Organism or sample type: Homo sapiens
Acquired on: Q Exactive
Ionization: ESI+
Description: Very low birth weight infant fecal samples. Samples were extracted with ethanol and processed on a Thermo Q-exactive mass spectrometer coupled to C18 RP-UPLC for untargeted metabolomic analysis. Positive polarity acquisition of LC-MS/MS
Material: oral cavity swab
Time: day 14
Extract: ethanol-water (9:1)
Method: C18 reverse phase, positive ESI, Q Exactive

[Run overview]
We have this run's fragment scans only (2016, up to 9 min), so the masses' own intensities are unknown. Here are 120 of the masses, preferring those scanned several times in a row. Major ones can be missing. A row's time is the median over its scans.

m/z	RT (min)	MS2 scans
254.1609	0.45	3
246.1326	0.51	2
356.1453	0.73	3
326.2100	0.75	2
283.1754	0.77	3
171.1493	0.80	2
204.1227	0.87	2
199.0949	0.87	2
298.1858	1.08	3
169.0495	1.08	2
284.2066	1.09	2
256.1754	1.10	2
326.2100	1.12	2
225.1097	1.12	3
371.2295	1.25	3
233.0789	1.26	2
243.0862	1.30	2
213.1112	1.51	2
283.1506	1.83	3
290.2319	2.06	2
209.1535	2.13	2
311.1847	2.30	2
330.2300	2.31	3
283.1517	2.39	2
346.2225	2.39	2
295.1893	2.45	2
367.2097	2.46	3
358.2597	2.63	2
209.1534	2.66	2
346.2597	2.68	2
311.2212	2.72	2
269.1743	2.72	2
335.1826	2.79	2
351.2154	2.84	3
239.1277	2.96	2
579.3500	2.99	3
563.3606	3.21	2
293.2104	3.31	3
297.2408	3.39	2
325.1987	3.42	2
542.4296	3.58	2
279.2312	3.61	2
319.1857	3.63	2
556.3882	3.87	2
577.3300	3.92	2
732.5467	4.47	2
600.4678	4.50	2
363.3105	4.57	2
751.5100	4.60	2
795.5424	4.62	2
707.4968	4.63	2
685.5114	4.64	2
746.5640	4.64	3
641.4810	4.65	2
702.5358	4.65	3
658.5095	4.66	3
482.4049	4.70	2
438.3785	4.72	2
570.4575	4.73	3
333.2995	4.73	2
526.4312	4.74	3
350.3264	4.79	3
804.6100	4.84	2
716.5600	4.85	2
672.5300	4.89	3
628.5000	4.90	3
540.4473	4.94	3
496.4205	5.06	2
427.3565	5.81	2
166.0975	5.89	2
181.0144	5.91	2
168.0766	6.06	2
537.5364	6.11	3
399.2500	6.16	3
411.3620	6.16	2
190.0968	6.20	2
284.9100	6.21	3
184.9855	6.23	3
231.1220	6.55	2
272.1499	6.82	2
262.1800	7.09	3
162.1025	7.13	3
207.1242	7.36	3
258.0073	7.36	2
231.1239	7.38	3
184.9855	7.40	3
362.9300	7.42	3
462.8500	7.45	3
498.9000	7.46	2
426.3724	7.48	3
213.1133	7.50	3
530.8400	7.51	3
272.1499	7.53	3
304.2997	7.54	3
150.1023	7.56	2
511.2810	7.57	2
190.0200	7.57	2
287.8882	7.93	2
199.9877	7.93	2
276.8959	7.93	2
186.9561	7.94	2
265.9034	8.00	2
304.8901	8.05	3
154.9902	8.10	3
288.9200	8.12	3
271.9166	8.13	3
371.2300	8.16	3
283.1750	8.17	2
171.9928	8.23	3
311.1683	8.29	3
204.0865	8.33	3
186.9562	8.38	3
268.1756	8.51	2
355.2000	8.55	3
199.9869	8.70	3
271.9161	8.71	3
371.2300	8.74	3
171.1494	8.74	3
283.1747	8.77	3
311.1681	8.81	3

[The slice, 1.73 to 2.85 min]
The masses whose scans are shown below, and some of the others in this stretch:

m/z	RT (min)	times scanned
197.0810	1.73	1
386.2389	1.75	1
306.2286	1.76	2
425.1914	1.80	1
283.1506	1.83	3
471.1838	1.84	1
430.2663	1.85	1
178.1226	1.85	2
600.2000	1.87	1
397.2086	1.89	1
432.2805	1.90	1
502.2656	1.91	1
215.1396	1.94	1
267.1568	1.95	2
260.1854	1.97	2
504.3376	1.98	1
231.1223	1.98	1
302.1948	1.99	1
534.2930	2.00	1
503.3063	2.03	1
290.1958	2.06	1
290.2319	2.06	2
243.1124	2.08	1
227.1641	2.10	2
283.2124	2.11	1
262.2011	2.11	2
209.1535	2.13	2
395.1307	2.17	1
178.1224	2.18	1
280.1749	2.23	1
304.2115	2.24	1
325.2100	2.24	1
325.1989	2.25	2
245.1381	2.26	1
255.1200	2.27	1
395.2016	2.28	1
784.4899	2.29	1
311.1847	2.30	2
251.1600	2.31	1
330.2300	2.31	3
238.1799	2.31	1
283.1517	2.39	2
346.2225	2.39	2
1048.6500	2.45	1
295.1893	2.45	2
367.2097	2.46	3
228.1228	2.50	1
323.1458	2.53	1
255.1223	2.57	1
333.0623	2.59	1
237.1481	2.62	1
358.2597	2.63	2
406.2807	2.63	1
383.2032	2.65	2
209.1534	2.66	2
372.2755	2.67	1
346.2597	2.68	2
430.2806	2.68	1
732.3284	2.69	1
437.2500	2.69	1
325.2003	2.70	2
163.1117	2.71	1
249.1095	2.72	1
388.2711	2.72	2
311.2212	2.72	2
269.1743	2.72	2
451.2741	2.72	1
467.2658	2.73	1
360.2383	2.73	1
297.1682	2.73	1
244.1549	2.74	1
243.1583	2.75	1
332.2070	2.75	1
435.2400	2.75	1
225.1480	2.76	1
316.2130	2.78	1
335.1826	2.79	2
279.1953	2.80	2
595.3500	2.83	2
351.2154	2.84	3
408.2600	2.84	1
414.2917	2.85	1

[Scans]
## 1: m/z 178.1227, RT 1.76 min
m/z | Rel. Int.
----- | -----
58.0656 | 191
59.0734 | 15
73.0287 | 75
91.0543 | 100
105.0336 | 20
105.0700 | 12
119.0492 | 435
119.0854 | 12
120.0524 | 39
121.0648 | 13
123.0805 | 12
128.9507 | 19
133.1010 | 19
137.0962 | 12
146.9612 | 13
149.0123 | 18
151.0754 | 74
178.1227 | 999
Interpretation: Ion formula C11H16NO+; adduct and structure open.
Possible structures for C11H16NO [M]+ (probability):
(2-formylphenyl)methyl-trimethylazanium, C[N+](C)(C)Cc1ccccc1C=O: 16%
trimethyl(phenacyl)azanium, C[N+](C)(C)CC(=O)c1ccccc1: 9%
(3-formylphenyl)methyl-trimethylazanium, C[N+](C)(C)Cc1cccc(C=O)c1: 6%
something else: 69%
Assigned peaks:
58.0656 C3H8N+
91.0543 C7H7+ loss of C4H9NO
105.0336 C7H5O+ loss of C4H11N
119.0492 C8H7O+ loss of C3H9N
133.1010 C10H13+ loss of CH3NO
178.1227 C11H16NO+ precursor

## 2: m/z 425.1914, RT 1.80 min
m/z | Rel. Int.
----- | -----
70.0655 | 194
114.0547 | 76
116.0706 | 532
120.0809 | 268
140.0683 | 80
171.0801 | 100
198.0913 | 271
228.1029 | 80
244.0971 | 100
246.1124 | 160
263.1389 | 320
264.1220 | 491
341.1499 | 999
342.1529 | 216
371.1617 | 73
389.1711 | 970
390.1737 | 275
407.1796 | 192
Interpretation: Ion C20H29N2O8+, likely [M+H]+ of C20H28N2O8; structure open. Class: Carboxylic acids and derivatives.
Possible structures for C20H28N2O8 [M+H]+ (probability):
O=C(CNC(Cc1ccccc1)C(=O)N1CCCC1C(=O)O)C(O)C(O)C(O)CO (in silico): 13%
O=C(O)C1CCCN1C(=O)C(Cc1ccccc1)NCC1(O)OC(CO)C(O)C1O (in silico): 4%
something else: 83%
Assigned peaks:
70.0655 C4H8N+
114.0547 C5H8NO2+
116.0706 C5H10NO2+
120.0809 C8H10N+
171.0801 C12H11O+
198.0913 C13H12NO+
228.1029 C14H14NO2+
244.0971 C14H14NO3+
246.1124 C14H16NO3+
263.1389 C14H19N2O3+
264.1220 C14H18NO4+
341.1499 C19H21N2O4+
371.1617 C20H23N2O5+ loss of 3 H2O
389.1711 C20H25N2O6+ loss of 2 H2O
407.1796 C20H27N2O7+ loss of H2O

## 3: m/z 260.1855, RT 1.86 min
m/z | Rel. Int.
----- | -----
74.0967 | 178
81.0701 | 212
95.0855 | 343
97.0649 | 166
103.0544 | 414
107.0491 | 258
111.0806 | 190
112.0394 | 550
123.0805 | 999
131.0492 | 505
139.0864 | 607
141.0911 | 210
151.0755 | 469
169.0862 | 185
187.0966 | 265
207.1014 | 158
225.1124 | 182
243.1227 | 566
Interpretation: Ion formula C13H26NO4+; adduct and structure open.
Assigned peaks:
81.0701 C6H9+
95.0855 C7H11+
97.0649 C6H9O+
103.0544 C8H7+
107.0491 C7H7O+
111.0806 C7H11O+
123.0805 C8H11O+
131.0492 C9H7O+
141.0911 C8H13O2+
187.0966 C9H15O4+ loss of C4H11N

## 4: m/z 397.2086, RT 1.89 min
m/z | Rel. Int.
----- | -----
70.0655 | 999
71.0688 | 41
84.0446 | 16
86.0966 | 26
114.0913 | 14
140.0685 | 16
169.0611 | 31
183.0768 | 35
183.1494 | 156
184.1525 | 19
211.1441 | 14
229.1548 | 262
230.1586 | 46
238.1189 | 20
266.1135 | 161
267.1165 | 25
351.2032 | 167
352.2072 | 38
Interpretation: Ion C18H29N4O6+, likely [M+H]+ of C18H28N4O6; structure open. Class: Polypeptides.
Possible structures for C18H28N4O6 [M+H]+ (probability):
CCC(C)C(NC(=O)C1CCCN1C(=O)CNC(=O)C1CCC(=O)N1)C(=O)O (in silico): 11%
CC(C)CC(NC(=O)C1CCCN1C(=O)CNC(=O)C1CCC(=O)N1)C(=O)O (in silico): 3%
something else: 86%
Assigned peaks:
70.0655 C4H8N+
183.1494 C10H19N2O+
229.1548 C11H21N2O3+
266.1135 C12H16N3O4+
351.2032 C17H27N4O4+ loss of CH2O2

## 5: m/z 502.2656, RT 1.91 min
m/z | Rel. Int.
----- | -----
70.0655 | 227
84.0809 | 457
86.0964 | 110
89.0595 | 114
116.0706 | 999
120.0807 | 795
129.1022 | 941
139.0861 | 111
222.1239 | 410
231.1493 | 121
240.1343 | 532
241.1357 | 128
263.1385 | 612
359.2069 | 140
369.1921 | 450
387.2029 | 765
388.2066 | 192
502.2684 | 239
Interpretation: Ion C25H36N5O6+, likely [M+H]+ of C25H35N5O6; structure open.
Possible structures for C25H35N5O6 [M+H]+ (probability):
NCCCCC(NC(=O)C1CCC(=O)N1)C(=O)NC(Cc1ccccc1)C(=O)N1CCCC1C(=O)O (in silico): 20%
something else: 80%
Assigned peaks:
70.0655 C4H8N+
84.0809 C5H10N+
86.0964 C5H12N+
116.0706 C5H10NO2+
120.0807 C8H10N+
129.1022 C6H13N2O+
139.0861 C7H11N2O+
222.1239 C11H16N3O2+
231.1493 C14H19N2O+
240.1343 C11H18N3O3+
263.1385 C14H19N2O3+
359.2069 C19H27N4O3+
369.1921 C20H25N4O3+
387.2029 C20H27N4O4+
502.2684 C25H36N5O6+ precursor

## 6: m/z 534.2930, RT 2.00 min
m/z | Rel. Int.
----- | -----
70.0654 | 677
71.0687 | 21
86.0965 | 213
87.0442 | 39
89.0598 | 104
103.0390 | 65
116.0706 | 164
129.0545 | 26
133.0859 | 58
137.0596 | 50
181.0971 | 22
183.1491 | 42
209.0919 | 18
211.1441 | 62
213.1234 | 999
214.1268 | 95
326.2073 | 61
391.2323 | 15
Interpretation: Ion C26H40N5O7+, likely [M+H]+ of C26H39N5O7; structure open.
Assigned peaks:
70.0654 C4H8N+
86.0965 C5H12N+
103.0390 C4H7O3+
116.0706 C5H10NO2+
137.0596 C8H9O2+
183.1491 C10H19N2O+
211.1441 C11H19N2O2+
213.1234 C10H17N2O3+
326.2073 C16H28N3O4+

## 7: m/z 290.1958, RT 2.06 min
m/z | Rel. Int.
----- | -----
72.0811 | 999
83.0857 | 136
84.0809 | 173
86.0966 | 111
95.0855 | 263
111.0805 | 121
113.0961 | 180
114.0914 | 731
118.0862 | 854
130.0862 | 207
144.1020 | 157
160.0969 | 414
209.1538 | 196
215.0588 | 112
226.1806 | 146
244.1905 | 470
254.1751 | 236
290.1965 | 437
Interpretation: Ion C14H28NO5+, likely [M+H]+ of C14H27NO5; structure open.
Assigned peaks:
72.0811 C4H10N+
83.0857 C6H11+
84.0809 C5H10N+
86.0966 C5H12N+
95.0855 C7H11+
111.0805 C7H11O+
113.0961 C7H13O+
114.0914 C6H12NO+
118.0862 C5H12NO2+
130.0862 C6H12NO2+
144.1020 C7H14NO2+
160.0969 C7H14NO3+
209.1538 C13H21O2+
226.1806 C13H24NO2+ loss of CH2O2 + H2O
244.1905 C13H26NO3+ loss of CH2O2
254.1751 C14H24NO3+ loss of 2 H2O
290.1965 C14H28NO5+ precursor

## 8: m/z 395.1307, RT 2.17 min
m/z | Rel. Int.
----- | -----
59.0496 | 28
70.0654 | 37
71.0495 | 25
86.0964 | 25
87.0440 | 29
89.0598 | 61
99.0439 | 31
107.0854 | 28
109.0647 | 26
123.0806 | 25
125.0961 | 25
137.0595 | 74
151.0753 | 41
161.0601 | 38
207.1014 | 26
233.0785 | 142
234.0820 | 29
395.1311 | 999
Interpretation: Neutral losses: C6H10O5 to 233.0785. Small ions: 123.0806 C8H11O+, 107.0854 C8H11+, 89.0598 C4H9O2+, 87.0440 C4H7O2+, 86.0964 C5H12N+, 71.0495 C4H7O+, 70.0654 C4H8N+, 59.0496 C3H7O+. Possible markers: 89.0598 (polyethylene glycol unit), 86.0964 (leucine or isoleucine immonium), 70.0654 (proline immonium). Formula: undetermined. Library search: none.

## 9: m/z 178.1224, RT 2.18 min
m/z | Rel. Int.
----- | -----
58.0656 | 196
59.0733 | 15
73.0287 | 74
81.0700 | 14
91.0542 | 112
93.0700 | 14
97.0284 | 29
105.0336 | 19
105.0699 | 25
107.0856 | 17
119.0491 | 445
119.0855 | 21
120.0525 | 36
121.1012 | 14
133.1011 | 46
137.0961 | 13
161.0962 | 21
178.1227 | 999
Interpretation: Ion formula C11H16NO+; adduct and structure open.
Possible structures for C11H16NO [M]+ (probability):
(2-formylphenyl)methyl-trimethylazanium, C[N+](C)(C)Cc1ccccc1C=O: 16%
trimethyl(phenacyl)azanium, C[N+](C)(C)CC(=O)c1ccccc1: 9%
(3-formylphenyl)methyl-trimethylazanium, C[N+](C)(C)Cc1cccc(C=O)c1: 6%
something else: 69%
Assigned peaks:
58.0656 C3H8N+
91.0542 C7H7+ loss of C4H9NO
105.0336 C7H5O+ loss of C4H11N
105.0699 C8H9+ loss of C3H7NO
119.0491 C8H7O+ loss of C3H9N
119.0855 C9H11+ loss of C2H5NO
133.1011 C10H13+ loss of CH3NO
161.0962 C11H13O+ loss of NH3
178.1227 C11H16NO+ precursor

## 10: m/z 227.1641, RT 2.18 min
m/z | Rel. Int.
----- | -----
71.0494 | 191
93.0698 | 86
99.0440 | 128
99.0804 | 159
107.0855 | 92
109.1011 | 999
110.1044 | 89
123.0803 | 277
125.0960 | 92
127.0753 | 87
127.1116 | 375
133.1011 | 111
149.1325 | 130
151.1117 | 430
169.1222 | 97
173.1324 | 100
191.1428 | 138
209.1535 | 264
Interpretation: Ion formula C13H23O3+; adduct and structure open.
Assigned peaks:
71.0494 C4H7O+
93.0698 C7H9+
99.0440 C5H7O2+
99.0804 C6H11O+
107.0855 C8H11+
109.1011 C8H13+
123.0803 C8H11O+
125.0960 C8H13O+
127.0753 C7H11O2+
127.1116 C8H15O+
133.1011 C10H13+
149.1325 C11H17+ loss of C2H6O3
151.1117 C10H15O+ loss of C3H8O2
169.1222 C10H17O2+ loss of C3H6O
173.1324 C13H17+ loss of 3 H2O
191.1428 C13H19O+ loss of 2 H2O
209.1535 C13H21O2+ loss of H2O

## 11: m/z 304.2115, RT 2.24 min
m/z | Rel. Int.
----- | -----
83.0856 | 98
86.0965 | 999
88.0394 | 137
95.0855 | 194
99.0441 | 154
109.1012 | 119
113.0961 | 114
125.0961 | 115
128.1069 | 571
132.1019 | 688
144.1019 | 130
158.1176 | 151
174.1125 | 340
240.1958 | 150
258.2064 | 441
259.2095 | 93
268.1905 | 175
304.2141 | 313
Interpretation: Ion C15H30NO5+, likely [M+H]+ of C15H29NO5; structure open.
Assigned peaks:
83.0856 C6H11+
86.0965 C5H12N+
88.0394 C3H6NO2+
95.0855 C7H11+
99.0441 C5H7O2+
109.1012 C8H13+
113.0961 C7H13O+
125.0961 C8H13O+
128.1069 C7H14NO+
132.1019 C6H14NO2+
144.1019 C7H14NO2+
158.1176 C8H16NO2+
174.1125 C8H16NO3+
240.1958 C14H26NO2+ loss of CH2O2 + H2O
258.2064 C14H28NO3+ loss of CH2O2
268.1905 C15H26NO3+ loss of 2 H2O
304.2141 C15H30NO5+ precursor

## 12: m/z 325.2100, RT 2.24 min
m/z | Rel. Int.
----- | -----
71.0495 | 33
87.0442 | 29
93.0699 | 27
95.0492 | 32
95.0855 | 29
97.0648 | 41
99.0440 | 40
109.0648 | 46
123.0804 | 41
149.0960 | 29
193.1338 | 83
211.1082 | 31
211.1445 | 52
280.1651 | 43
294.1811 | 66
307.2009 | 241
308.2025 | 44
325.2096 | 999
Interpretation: Neutral losses: H2O to 307.2009. Small ions: 95.0855 C7H11+, 93.0699 C7H9+, 87.0442 C4H7O2+, 71.0495 C4H7O+. Formula candidates: C15H30N2NaO4+, score 0.28. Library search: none.

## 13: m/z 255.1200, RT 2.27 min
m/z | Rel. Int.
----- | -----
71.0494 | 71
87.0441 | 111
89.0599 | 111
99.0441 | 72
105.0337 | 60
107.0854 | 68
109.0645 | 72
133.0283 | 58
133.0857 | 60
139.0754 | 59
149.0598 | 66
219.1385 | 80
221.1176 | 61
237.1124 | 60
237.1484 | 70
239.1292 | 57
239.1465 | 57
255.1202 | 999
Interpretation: Ion C11H20NaO5+, likely [M+Na]+ of C11H20O5; structure open. This ion alone may not settle the call.
Assigned peaks:
71.0494 C4H7O+
87.0441 C4H7O2+
89.0599 C4H9O2+
99.0441 C5H7O2+
105.0337 C7H5O+
107.0854 C8H11+
109.0645 C7H9O+
133.0857 C6H13O3+
139.0754 C8H11O2+
149.0598 C9H9O2+
255.1202 C11H20NaO5+ precursor

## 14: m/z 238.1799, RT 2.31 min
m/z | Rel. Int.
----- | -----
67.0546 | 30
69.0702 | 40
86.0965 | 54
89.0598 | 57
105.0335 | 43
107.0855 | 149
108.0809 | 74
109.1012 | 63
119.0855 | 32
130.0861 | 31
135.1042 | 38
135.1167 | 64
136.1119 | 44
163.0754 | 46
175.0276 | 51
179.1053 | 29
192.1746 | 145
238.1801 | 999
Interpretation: Ion C14H24NO2+, likely [M+H]+ of C14H23NO2; structure open. Class: Carboxylic acids and derivatives.
Assigned peaks:
67.0546 C5H7+
69.0702 C5H9+
86.0965 C5H12N+
105.0335 C7H5O+
107.0855 C8H11+
108.0809 C7H10N+
109.1012 C8H13+
119.0855 C9H11+
130.0861 C6H12NO2+
135.1042 C9H13N+•
135.1167 C10H15+
136.1119 C9H14N+
192.1746 C13H22N+ loss of CH2O2
238.1801 C14H24NO2+ precursor

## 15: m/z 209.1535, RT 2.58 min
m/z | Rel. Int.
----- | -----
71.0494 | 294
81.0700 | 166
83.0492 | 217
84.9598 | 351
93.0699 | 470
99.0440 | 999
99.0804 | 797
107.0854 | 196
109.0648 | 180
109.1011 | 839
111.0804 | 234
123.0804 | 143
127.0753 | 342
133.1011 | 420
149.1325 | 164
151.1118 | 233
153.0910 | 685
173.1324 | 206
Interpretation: Ion formula C13H21O2+; adduct and structure open.
Assigned peaks:
71.0494 C4H7O+
81.0700 C6H9+
83.0492 C5H7O+
93.0699 C7H9+
99.0440 C5H7O2+
99.0804 C6H11O+
107.0854 C8H11+
109.0648 C7H9O+
109.1011 C8H13+
111.0804 C7H11O+ loss of C6H10O
123.0804 C8H11O+ loss of C5H10O
127.0753 C7H11O2+ loss of C6H10
133.1011 C10H13+ loss of C3H8O2
149.1325 C11H17+ loss of C2H4O2
151.1118 C10H15O+ loss of C3H6O
153.0910 C9H13O2+ loss of C4H8
173.1324 C13H17+ loss of 2 H2O

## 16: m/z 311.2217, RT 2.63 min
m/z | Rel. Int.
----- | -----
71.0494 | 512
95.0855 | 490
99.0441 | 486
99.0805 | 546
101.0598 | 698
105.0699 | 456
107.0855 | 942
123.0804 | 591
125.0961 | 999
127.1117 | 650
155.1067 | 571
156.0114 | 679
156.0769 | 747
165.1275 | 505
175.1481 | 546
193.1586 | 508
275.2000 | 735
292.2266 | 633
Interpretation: Ion formula C18H31O4+; adduct and structure open.
Assigned peaks:
71.0494 C4H7O+
95.0855 C7H11+
99.0441 C5H7O2+
99.0805 C6H11O+
101.0598 C5H9O2+
105.0699 C8H9+
107.0855 C8H11+
123.0804 C8H11O+
125.0961 C8H13O+
127.1117 C8H15O+
155.1067 C9H15O2+
165.1275 C11H17O+
175.1481 C13H19+
193.1586 C13H21O+
275.2000 C18H27O2+ loss of 2 H2O

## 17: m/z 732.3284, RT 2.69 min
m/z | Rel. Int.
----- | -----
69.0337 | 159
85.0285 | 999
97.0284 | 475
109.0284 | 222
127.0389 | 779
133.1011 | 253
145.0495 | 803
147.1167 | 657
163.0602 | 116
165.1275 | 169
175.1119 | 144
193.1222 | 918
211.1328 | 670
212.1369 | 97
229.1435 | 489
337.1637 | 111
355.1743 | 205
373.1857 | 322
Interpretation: Ion C30H54NO19+, likely [M+NH4]+ of C30H50O19; structure open.
Assigned peaks:
69.0337 C4H5O+
85.0285 C4H5O2+
97.0284 C5H5O2+
109.0284 C6H5O2+
127.0389 C6H7O3+
133.1011 C10H13+
145.0495 C6H9O4+
147.1167 C11H15+
163.0602 C6H11O5+
165.1275 C11H17O+
175.1119 C12H15O+
193.1222 C12H17O2+
211.1328 C12H19O3+
229.1435 C12H21O4+
337.1637 C18H25O6+
355.1743 C18H27O7+
373.1857 C18H29O8+

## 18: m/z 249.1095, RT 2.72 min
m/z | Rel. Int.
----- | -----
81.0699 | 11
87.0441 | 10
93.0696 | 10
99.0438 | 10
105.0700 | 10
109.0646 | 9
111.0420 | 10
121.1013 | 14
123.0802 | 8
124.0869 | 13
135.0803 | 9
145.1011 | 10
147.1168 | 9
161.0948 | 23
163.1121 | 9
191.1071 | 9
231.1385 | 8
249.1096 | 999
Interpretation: Ion C12H18NaO4+, likely [M+Na]+ of C12H18O4; structure open.
Assigned peaks:
81.0699 C6H9+
87.0441 C4H7O2+
93.0696 C7H9+
99.0438 C5H7O2+
105.0700 C8H9+
109.0646 C7H9O+
111.0420 C4H8NaO2+
121.1013 C9H13+
123.0802 C8H11O+
135.0803 C9H11O+
145.1011 C11H13+
147.1168 C11H15+
163.1121 C11H15O+ loss of CH3NaO3
191.1071 C12H15O2+
249.1096 C12H18NaO4+ precursor

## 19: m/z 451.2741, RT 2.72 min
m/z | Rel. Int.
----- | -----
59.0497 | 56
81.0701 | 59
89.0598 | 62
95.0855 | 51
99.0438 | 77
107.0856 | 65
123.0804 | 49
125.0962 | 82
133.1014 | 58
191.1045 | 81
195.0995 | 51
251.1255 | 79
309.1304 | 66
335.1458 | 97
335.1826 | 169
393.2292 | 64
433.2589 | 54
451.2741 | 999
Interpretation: Small ions: 133.1014 C10H13+, 107.0856 C8H11+, 95.0855 C7H11+, 89.0598 C4H9O2+, 81.0701 C6H9+, 59.0497 C3H7O+. Possible markers: 89.0598 (polyethylene glycol unit). Formula: undetermined. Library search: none.

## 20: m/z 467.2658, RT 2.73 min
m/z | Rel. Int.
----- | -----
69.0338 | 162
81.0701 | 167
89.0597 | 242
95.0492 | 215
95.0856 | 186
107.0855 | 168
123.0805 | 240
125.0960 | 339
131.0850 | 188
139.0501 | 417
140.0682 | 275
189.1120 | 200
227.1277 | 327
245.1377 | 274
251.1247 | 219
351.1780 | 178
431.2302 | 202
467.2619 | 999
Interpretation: Small ions: 139.0501 C6H7N2O2+, 131.0850 C10H11+, 107.0855 C8H11+, 95.0856 C7H11+, 89.0597 C4H9O2+, 81.0701 C6H9+, 69.0338 C4H5O+. Possible markers: 89.0597 (polyethylene glycol unit). Formula: undetermined. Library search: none.

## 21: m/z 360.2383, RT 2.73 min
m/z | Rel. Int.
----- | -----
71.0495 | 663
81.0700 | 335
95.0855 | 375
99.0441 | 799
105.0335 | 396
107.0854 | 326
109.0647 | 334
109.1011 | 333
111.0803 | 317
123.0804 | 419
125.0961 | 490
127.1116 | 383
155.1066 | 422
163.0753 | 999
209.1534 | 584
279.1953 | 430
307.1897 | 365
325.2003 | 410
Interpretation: Ion C18H34NO6+, likely [M+NH4]+ of C18H30O6; structure open.
Assigned peaks:
71.0495 C4H7O+
81.0700 C6H9+
95.0855 C7H11+
99.0441 C5H7O2+
105.0335 C7H5O+
107.0854 C8H11+
109.0647 C7H9O+
109.1011 C8H13+
111.0803 C7H11O+
123.0804 C8H11O+
125.0961 C8H13O+
127.1116 C8H15O+
155.1066 C9H15O2+
163.0753 C10H11O2+
209.1534 C13H21O2+
279.1953 C17H27O3+
307.1897 C18H27O4+ loss of 2 H2O + NH3
325.2003 C18H29O5+ loss of H2O + NH3

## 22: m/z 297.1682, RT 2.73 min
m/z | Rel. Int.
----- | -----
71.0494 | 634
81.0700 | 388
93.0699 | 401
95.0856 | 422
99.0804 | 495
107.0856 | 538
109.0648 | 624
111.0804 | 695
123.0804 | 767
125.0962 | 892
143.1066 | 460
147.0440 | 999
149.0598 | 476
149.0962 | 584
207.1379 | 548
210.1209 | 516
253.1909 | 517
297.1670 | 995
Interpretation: Small ions: 149.0962 C10H13O+, 107.0856 C8H11+, 95.0856 C7H11+, 93.0699 C7H9+, 81.0700 C6H9+, 71.0494 C4H7O+. Formula candidates: C16H25O5+, score 0.25. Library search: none.

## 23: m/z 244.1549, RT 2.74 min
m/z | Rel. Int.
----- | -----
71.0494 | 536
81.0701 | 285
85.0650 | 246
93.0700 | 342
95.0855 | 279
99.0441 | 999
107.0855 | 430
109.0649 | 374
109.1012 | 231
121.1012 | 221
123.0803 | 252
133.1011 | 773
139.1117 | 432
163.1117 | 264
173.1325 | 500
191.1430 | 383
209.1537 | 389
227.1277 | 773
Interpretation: Comes out with scan 18, and together they fit one molecule, C12H18O4, as [M+Na]+ there and [M+NH4]+ here. The ion is then C12H22NO4+.
Assigned peaks:
71.0494 C4H7O+
81.0701 C6H9+
85.0650 C5H9O+
93.0700 C7H9+
95.0855 C7H11+
99.0441 C5H7O2+
107.0855 C8H11+
109.0649 C7H9O+
109.1012 C8H13+
121.1012 C9H13+
123.0803 C8H11O+
133.1011 C10H13+
139.1117 C9H15O+
163.1117 C11H15O+
227.1277 C12H19O4+ loss of NH3

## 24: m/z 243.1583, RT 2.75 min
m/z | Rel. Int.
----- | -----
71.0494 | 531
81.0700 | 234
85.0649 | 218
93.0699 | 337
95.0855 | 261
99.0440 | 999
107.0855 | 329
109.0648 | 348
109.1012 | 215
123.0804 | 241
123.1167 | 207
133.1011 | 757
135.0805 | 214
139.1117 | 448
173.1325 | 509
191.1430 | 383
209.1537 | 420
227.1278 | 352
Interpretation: Small ions: 123.1167 C9H15+, 109.1012 C8H13+, 107.0855 C8H11+, 95.0855 C7H11+, 93.0699 C7H9+, 81.0700 C6H9+, 71.0494 C4H7O+. Formula: undetermined. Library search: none.

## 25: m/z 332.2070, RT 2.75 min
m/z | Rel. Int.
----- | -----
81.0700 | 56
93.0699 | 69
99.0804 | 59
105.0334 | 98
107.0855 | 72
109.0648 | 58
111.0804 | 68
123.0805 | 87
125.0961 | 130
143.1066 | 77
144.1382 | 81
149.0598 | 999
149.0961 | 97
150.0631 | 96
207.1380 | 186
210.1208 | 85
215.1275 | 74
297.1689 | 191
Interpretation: Neutral losses: H2O + NH3 to 297.1689. Small ions: 107.0855 C8H11+, 93.0699 C7H9+, 81.0700 C6H9+. Formula candidates: C16H30NO6+, score 0.42. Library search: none.

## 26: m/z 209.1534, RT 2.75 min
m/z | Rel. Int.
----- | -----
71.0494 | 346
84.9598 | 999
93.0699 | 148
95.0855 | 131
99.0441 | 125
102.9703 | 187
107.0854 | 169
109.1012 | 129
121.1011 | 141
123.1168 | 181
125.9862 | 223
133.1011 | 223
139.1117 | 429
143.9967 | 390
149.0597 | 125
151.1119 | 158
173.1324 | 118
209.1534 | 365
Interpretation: Ion C13H21O2+, likely [M+H]+ of C13H20O2; structure open.
Assigned peaks:
71.0494 C4H7O+
93.0699 C7H9+
95.0855 C7H11+
99.0441 C5H7O2+
107.0854 C8H11+
109.1012 C8H13+
121.1011 C9H13+ loss of C4H8O2
123.1168 C9H15+ loss of C4H6O2
133.1011 C10H13+ loss of C3H8O2
139.1117 C9H15O+ loss of C4H6O
151.1119 C10H15O+ loss of C3H6O
173.1324 C13H17+ loss of 2 H2O
209.1534 C13H21O2+ precursor

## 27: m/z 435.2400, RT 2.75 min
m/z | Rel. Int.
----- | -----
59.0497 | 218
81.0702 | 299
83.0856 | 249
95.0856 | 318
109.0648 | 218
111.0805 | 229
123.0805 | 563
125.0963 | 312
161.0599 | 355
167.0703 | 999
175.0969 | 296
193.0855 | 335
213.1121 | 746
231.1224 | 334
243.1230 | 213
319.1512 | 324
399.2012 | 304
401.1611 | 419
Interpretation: Small ions: 125.0963 C8H13O+, 95.0856 C7H11+, 83.0856 C6H11+, 81.0702 C6H9+, 59.0497 C3H7O+. Formula candidates: C24H35O7+, score 0.14. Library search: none.

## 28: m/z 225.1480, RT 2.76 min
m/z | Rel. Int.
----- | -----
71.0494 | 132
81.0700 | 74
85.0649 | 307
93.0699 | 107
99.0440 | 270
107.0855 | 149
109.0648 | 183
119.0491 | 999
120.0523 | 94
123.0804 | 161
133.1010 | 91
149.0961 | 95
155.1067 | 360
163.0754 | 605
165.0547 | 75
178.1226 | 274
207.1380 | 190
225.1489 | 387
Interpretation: Ion formula C13H21O3+; adduct and structure open.
Assigned peaks:
71.0494 C4H7O+
81.0700 C6H9+
85.0649 C5H9O+
93.0699 C7H9+
99.0440 C5H7O2+
107.0855 C8H11+
109.0648 C7H9O+
119.0491 C8H7O+
123.0804 C8H11O+
133.1010 C10H13+ loss of C3H8O3
149.0961 C10H13O+ loss of C3H8O2
155.1067 C9H15O2+ loss of C4H6O
163.0754 C10H11O2+
207.1380 C13H19O2+ loss of H2O
225.1489 C13H21O3+ precursor

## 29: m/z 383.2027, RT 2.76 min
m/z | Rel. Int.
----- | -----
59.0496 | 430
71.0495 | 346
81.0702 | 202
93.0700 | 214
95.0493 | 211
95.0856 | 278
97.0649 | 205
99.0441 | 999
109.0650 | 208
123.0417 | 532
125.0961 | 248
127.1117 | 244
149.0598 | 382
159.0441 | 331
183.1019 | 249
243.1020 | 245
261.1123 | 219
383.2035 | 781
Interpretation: Ion formula probably C18H32NaO7+. This ion alone may not settle the call.
Assigned peaks:
59.0496 C3H7O+
71.0495 C4H7O+
81.0702 C6H9+
93.0700 C7H9+
95.0493 C6H7O+
95.0856 C7H11+
97.0649 C6H9O+
99.0441 C5H7O2+
109.0650 C7H9O+
123.0417 C5H8NaO2+
125.0961 C8H13O+
127.1117 C8H15O+
149.0598 C9H9O2+
159.0441 C10H7O2+
183.1019 C10H15O3+
383.2035 C18H32NaO7+ precursor

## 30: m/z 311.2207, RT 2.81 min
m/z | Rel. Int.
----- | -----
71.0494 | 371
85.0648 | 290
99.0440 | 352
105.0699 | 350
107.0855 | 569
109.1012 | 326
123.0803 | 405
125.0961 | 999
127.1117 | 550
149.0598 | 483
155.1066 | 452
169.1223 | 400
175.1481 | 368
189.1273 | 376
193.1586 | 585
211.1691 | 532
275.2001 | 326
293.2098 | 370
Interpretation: Ion formula C18H31O4+; adduct and structure open.
Assigned peaks:
71.0494 C4H7O+
85.0648 C5H9O+
99.0440 C5H7O2+
105.0699 C8H9+
107.0855 C8H11+
109.1012 C8H13+
123.0803 C8H11O+
125.0961 C8H13O+
127.1117 C8H15O+
149.0598 C9H9O2+
155.1066 C9H15O2+
169.1223 C10H17O2+
175.1481 C13H19+
193.1586 C13H21O+
211.1691 C13H23O2+
275.2001 C18H27O2+ loss of 2 H2O
293.2098 C18H29O3+ loss of H2O

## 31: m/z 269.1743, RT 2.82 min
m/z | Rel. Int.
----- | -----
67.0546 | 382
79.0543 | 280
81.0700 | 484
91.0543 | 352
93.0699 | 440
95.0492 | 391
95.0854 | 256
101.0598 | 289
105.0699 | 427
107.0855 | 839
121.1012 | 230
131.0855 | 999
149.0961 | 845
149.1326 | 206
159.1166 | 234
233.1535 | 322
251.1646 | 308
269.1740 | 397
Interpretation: Ion formula C15H25O4+; adduct and structure open.
Assigned peaks:
67.0546 C5H7+
79.0543 C6H7+
81.0700 C6H9+
91.0543 C7H7+
93.0699 C7H9+
95.0492 C6H7O+
95.0854 C7H11+
101.0598 C5H9O2+
105.0699 C8H9+
107.0855 C8H11+
121.1012 C9H13+
131.0855 C10H11+
149.0961 C10H13O+
149.1326 C11H17+
159.1166 C12H15+
233.1535 C15H21O2+ loss of 2 H2O
251.1646 C15H23O3+ loss of H2O
269.1740 C15H25O4+ precursor

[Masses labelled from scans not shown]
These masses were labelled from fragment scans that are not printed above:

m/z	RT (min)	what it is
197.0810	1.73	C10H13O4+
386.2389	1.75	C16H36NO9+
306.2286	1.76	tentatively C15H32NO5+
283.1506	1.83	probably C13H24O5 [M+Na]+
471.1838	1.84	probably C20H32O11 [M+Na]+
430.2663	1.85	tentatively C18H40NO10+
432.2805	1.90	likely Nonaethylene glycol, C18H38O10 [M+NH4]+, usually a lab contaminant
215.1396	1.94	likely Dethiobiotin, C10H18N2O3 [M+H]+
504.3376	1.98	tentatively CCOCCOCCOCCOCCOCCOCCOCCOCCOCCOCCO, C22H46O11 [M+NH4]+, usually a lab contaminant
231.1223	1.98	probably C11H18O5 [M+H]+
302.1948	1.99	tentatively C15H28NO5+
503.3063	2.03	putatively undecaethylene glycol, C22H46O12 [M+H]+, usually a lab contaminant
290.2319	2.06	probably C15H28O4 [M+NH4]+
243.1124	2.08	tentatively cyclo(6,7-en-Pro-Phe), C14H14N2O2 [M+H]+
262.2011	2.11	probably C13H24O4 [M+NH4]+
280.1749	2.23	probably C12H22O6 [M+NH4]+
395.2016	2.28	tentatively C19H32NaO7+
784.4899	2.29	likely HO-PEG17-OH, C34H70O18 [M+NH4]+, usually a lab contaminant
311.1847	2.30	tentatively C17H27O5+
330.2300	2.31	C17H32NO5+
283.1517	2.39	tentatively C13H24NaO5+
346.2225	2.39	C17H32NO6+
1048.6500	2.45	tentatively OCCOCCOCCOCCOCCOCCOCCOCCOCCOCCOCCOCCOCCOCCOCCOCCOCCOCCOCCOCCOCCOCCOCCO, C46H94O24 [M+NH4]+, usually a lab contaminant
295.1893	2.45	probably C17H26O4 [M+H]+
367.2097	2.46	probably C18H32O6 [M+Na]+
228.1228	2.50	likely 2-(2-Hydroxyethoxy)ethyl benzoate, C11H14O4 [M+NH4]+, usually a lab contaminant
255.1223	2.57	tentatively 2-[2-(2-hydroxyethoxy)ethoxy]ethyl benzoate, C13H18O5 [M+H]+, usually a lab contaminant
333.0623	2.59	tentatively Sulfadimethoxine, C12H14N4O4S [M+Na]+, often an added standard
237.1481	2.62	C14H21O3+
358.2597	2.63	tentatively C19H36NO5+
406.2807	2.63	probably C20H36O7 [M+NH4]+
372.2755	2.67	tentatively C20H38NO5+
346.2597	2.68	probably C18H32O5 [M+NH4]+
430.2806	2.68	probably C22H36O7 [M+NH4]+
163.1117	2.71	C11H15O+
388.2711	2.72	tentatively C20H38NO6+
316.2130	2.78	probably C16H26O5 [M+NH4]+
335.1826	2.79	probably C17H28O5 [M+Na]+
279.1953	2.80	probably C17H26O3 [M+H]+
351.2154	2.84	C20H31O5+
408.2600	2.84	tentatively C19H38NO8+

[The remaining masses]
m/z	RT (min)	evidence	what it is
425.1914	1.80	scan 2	probably C20H28N2O8 [M+H]+
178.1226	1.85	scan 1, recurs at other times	C11H16NO+ (perhaps background, or a peak's tail)
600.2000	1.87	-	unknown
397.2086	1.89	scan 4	probably C18H28N4O6 [M+H]+
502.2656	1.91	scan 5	probably C25H35N5O6 [M+H]+
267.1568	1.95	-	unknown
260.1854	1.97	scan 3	C13H26NO4+
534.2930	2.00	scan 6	probably C26H39N5O7 [M+H]+
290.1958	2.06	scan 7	probably C14H27NO5 [M+H]+
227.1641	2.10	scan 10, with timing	probably [M+H-H2O]+ of the molecule that gives 262.2011 (C13H24O4)
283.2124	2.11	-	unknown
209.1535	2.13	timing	probably [M+H-2H2O]+ of the molecule that gives 262.2011 (C13H24O4)
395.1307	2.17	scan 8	unknown
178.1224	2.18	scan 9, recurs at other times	C11H16NO+ (perhaps background, or a peak's tail)
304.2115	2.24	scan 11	probably C15H29NO5 [M+H]+
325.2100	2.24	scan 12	unknown
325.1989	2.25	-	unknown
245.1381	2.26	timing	probably [M+H-H2O]+ of the molecule that gives 280.1749 (C12H22O6)
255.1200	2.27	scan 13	probably C11H20O5 [M+Na]+
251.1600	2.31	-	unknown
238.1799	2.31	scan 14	probably C14H23NO2 [M+H]+
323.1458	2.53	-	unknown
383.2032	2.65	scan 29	tentatively C18H32NaO7+
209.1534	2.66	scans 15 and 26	probably C13H20O2 [M+H]+
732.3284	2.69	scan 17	probably C30H50O19 [M+NH4]+
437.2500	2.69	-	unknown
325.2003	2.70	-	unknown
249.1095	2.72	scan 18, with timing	probably [M+Na]+ of the molecule that gives 244.1549 (C12H18O4)
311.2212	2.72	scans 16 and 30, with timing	probably [M+H-H2O]+ of the molecule that gives 346.2597 (C18H32O5)
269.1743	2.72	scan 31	C15H25O4+
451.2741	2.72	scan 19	unknown
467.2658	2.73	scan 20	unknown
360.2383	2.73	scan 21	probably C18H30O6 [M+NH4]+
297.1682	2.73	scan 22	unknown
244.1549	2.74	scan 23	probably C12H18O4 [M+NH4]+
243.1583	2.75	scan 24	unknown
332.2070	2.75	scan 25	unknown
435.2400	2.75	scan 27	unknown
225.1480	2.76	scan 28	C13H21O3+
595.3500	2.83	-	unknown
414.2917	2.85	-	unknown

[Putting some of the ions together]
- At 2.11 min, 3 masses probably come from one molecule, C13H24O4: 262.2011 [M+NH4]+, 227.1641 [M+H-H2O]+ and 209.1535 [M+H-2H2O]+.
- At 2.23 min, 2 masses probably come from one molecule, C12H22O6: 280.1749 [M+NH4]+ and 245.1381 [M+H-H2O]+.
- At 2.68 min, 2 masses probably come from one molecule, C18H32O5: 346.2597 [M+NH4]+ and 311.2212 [M+H-H2O]+.
- At 2.74 min, 2 masses probably come from one molecule, C12H18O4: 244.1549 [M+NH4]+ and 249.1095 [M+Na]+.